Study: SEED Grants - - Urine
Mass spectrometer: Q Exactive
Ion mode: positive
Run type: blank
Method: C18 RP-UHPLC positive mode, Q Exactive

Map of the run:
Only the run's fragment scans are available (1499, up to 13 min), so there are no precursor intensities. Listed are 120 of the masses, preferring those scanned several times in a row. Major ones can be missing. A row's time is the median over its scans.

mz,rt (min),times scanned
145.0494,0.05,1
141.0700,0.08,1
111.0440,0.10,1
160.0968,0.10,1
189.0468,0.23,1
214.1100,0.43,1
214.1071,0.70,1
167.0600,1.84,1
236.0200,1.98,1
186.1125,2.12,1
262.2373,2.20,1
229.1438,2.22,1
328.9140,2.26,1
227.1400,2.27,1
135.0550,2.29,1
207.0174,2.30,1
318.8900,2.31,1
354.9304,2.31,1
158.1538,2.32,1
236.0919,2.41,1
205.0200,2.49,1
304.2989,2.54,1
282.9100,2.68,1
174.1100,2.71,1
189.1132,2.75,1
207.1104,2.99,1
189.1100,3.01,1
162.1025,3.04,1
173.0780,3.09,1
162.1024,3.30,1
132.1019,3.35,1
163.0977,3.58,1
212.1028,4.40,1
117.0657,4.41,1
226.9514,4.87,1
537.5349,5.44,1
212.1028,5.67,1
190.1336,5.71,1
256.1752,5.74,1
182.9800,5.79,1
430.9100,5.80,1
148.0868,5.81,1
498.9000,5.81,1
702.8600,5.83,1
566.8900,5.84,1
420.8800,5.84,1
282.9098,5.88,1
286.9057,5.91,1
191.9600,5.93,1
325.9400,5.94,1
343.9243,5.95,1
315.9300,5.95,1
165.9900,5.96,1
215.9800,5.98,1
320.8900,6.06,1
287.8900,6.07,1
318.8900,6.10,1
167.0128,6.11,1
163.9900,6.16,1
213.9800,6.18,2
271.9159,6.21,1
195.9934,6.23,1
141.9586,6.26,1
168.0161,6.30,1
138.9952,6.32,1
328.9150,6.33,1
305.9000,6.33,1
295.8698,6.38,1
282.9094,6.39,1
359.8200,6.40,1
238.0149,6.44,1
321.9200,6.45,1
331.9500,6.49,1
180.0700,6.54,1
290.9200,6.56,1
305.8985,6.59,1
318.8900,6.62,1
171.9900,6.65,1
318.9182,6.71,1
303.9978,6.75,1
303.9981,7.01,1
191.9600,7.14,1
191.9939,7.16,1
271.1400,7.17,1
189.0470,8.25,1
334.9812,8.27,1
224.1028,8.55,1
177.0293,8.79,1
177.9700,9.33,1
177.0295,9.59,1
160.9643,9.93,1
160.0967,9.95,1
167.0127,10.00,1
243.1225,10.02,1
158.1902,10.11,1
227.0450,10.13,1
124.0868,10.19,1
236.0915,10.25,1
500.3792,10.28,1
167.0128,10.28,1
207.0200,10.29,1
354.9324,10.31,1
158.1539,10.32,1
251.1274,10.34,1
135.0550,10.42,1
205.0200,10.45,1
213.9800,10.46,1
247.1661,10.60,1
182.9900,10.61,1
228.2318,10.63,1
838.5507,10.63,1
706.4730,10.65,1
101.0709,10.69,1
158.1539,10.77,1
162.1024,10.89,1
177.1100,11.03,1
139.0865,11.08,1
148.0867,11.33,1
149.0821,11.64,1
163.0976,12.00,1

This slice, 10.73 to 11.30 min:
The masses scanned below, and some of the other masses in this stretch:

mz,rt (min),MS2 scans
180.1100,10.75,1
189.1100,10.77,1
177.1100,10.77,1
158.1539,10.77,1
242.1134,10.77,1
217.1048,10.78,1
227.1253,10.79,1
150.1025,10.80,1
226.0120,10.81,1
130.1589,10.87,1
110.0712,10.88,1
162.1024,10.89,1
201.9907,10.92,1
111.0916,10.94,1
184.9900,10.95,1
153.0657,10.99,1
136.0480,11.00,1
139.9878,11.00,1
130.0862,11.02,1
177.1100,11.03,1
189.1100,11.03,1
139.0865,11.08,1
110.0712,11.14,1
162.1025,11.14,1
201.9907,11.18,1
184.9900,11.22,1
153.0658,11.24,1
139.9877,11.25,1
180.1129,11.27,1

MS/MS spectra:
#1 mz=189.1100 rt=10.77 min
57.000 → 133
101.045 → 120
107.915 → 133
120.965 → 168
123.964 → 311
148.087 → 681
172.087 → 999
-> Formula: undetermined. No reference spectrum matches.

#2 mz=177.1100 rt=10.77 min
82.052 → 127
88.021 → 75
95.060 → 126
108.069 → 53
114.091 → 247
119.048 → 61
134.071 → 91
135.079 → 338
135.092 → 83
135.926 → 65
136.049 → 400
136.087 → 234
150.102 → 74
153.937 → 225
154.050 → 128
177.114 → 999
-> Small ions: 95.060 C5H7N2+. Formula: undetermined. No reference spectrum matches.

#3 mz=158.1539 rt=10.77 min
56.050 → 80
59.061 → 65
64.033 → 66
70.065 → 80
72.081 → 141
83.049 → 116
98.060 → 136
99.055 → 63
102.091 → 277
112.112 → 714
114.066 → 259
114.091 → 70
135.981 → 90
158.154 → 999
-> Likely formula C9H19NO ([M+H]+, ion C9H20NO+).
Peak formulas, by exact mass:
158.154 precursor
114.091 C6H12NO+ (loss of C3H8)
112.112 C7H14N+ (loss of C2H6O)
102.091 C5H12NO+ (loss of C4H8)
83.049 C5H7O+
72.081 C4H10N+ (loss of C5H10O)
70.065 C4H8N+ (loss of C5H12O)
56.050 C3H6N+

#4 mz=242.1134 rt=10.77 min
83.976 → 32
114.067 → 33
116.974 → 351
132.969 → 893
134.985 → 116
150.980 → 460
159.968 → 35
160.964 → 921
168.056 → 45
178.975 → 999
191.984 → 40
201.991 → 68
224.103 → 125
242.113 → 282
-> Reads as inorganic or metal-containing ion.

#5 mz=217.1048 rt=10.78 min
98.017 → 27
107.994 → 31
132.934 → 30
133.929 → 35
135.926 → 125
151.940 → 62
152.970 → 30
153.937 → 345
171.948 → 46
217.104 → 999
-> Reads as inorganic or metal-containing ion.

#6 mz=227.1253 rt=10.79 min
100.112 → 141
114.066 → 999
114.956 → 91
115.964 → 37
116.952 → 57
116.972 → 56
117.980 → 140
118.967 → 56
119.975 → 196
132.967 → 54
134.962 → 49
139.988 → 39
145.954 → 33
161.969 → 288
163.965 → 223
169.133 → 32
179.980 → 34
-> Reads as inorganic or metal-containing ion.

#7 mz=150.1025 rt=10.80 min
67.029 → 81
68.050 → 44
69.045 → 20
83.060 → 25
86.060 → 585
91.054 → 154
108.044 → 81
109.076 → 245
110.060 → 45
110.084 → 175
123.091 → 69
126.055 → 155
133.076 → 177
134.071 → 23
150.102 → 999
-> Composition C8H12N3+; not identified further.
Peak formulas, by exact mass:
150.102 precursor
133.076 C8H9N2+ (loss of NH3)
123.091 C7H11N2+ (loss of HCN)
109.076 C6H9N2+ (loss of C2H3N)
91.054 C7H7+ (loss of CH5N3)
83.060 C4H7N2+ (loss of C4H5N)
68.050 C4H6N+ (loss of C4H6N2)
67.029 C3H3N2+ (loss of C5H9N)

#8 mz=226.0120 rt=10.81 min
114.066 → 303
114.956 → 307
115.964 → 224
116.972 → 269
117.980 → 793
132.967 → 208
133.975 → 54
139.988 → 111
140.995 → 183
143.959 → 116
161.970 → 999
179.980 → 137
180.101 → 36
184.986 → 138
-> Reads as inorganic or metal-containing ion.

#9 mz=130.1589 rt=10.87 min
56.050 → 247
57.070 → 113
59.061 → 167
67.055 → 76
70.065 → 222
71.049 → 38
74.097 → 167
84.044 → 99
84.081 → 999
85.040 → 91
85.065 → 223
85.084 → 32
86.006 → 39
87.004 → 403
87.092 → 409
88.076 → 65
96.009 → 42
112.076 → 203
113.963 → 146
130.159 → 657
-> Composition C8H20N+; not identified further. Much of the strong signal is not assigned to this ion.

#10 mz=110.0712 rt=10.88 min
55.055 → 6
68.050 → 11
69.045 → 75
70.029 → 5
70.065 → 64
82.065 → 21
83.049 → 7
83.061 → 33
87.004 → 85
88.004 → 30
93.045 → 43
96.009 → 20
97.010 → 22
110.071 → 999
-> Composition C5H8N3+; not identified further.
Peak formulas, by exact mass:
110.071 precursor
93.045 C5H5N2+ (loss of NH3)
83.061 C4H7N2+ (loss of HCN)
70.065 C4H8N+ (loss of CN2)
69.045 C3H5N2+ (loss of C2H3N)
68.050 C4H6N+ (loss of CH2N2)
55.055 C4H7+ (loss of CHN3)

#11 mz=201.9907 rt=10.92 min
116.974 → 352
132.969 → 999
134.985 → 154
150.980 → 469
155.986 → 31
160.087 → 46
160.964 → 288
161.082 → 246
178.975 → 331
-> Reads as inorganic or metal-containing ion.

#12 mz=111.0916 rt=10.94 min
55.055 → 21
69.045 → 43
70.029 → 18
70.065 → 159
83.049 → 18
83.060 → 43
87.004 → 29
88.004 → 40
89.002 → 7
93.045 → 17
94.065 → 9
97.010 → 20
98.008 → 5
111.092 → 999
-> Composition C6H11N2+; not identified further. A better scan would help confirm this.
Peak formulas, by exact mass:
111.092 precursor
94.065 C6H8N+ (loss of NH3)
83.060 C4H7N2+ (loss of C2H4)
70.065 C4H8N+ (loss of C2H3N)
69.045 C3H5N2+ (loss of C3H6)
55.055 C4H7+ (loss of C2H4N2)

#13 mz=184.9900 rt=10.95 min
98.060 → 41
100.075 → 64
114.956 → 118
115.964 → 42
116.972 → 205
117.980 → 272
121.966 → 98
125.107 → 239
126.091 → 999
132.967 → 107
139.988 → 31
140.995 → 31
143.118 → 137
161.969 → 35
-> Reads as inorganic or metal-containing ion.

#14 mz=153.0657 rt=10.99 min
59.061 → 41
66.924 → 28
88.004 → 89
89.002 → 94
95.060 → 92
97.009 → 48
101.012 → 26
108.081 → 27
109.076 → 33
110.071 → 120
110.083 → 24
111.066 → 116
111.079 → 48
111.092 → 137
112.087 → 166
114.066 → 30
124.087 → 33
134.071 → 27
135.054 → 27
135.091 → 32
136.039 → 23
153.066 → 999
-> Ion formula probably C7H9N2O2+.

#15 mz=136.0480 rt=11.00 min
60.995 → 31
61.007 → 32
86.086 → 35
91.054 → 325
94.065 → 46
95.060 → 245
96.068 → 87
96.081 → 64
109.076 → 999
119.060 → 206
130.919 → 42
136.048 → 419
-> Formula: undetermined. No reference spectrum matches.

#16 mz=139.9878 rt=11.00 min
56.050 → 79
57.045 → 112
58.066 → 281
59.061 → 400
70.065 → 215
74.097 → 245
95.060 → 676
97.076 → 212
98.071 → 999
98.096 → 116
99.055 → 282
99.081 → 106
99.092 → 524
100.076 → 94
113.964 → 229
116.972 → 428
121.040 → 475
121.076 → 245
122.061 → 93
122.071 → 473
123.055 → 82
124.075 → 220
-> Formula: undetermined. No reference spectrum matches.

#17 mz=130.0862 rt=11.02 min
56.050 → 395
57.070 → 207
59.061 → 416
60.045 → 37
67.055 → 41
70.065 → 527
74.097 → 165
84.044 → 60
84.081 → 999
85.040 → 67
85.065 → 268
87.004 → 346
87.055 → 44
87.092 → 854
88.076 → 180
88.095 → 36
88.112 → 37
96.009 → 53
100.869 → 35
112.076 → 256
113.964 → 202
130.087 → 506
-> Likely formula C6H11NO2 ([M+H]+, ion C6H12NO2+).
Peak formulas, by exact mass:
130.087 precursor
112.076 C6H10NO+ (loss of H2O)
88.076 C4H10NO+ (loss of C2H2O)
85.065 C5H9O+ (loss of CH3NO)
84.081 C5H10N+ (loss of CH2O2)
84.044 C4H6NO+ (loss of C2H6O)
74.097 C4H12N+ (loss of C2O2)
70.065 C4H8N+ (loss of C2H4O2)
67.055 C5H7+ (loss of CH5NO2)
57.070 C4H9+ (loss of C2H3NO2)
56.050 C3H6N+ (loss of C3H6O2)

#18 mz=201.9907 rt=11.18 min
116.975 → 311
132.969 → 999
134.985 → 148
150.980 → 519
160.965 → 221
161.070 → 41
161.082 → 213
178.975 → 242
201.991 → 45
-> Reads as inorganic or metal-containing ion.

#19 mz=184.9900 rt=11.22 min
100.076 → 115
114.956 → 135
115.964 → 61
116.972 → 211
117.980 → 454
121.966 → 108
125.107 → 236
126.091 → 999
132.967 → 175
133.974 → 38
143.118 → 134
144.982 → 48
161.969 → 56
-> Reads as inorganic or metal-containing ion.

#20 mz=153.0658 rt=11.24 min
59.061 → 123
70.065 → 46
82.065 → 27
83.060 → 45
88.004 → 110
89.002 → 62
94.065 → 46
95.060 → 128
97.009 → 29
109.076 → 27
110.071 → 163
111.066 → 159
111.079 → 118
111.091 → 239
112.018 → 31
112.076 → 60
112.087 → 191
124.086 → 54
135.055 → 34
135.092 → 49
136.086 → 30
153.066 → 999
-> Ion formula probably C7H9N2O2+.

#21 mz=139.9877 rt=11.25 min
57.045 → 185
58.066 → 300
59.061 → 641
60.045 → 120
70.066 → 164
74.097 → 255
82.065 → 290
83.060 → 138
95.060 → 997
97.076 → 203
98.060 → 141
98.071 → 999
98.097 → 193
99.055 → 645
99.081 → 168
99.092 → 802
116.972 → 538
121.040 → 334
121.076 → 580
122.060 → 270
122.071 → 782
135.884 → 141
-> Formula: undetermined. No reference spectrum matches.

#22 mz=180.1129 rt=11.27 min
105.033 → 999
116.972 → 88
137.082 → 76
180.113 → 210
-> Likely formula C9H13N3O ([M+H]+, ion C9H14N3O+).
Peak formulas, by exact mass:
180.113 precursor
105.033 C7H5O+ (loss of C2H9N3)

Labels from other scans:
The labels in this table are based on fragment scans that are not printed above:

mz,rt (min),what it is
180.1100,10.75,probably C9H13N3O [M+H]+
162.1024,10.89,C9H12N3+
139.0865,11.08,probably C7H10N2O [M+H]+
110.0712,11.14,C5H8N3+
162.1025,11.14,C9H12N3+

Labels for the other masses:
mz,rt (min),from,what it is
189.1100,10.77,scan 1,unlabelled
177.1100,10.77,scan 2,unlabelled
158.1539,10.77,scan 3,probably C9H19NO [M+H]+
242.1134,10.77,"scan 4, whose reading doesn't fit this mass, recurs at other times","unlabelled (perhaps background, or a peak's tail)"
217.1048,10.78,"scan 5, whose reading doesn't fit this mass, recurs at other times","unlabelled (perhaps background, or a peak's tail)"
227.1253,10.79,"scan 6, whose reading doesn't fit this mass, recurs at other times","unlabelled (perhaps background, or a peak's tail)"
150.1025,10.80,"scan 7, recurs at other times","C8H12N3+ (perhaps background, or a peak's tail)"
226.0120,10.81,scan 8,probably an inorganic or metal-containing ion
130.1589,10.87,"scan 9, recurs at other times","probably C8H20N+ (the spectrum may be mixed) (perhaps background, or a peak's tail)"
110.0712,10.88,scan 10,C5H8N3+
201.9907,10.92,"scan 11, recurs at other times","probably an inorganic or metal-containing ion (perhaps background, or a peak's tail)"
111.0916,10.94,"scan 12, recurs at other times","probably C6H11N2+ (perhaps background, or a peak's tail)"
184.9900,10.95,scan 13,probably an inorganic or metal-containing ion
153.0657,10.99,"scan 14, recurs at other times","tentatively C7H9N2O2+ (perhaps background, or a peak's tail)"
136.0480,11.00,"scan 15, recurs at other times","unlabelled (perhaps background, or a peak's tail)"
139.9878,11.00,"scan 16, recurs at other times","unlabelled (perhaps background, or a peak's tail)"
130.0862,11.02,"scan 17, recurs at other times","probably C6H11NO2 [M+H]+ (perhaps background, or a peak's tail)"
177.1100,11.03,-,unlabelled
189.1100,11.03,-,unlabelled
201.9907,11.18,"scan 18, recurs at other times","probably an inorganic or metal-containing ion (perhaps background, or a peak's tail)"
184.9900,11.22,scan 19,probably an inorganic or metal-containing ion
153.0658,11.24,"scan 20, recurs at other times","tentatively C7H9N2O2+ (perhaps background, or a peak's tail)"
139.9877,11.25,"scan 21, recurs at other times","unlabelled (perhaps background, or a peak's tail)"
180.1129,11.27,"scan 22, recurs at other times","probably C9H13N3O [M+H]+ (perhaps background, or a peak's tail)"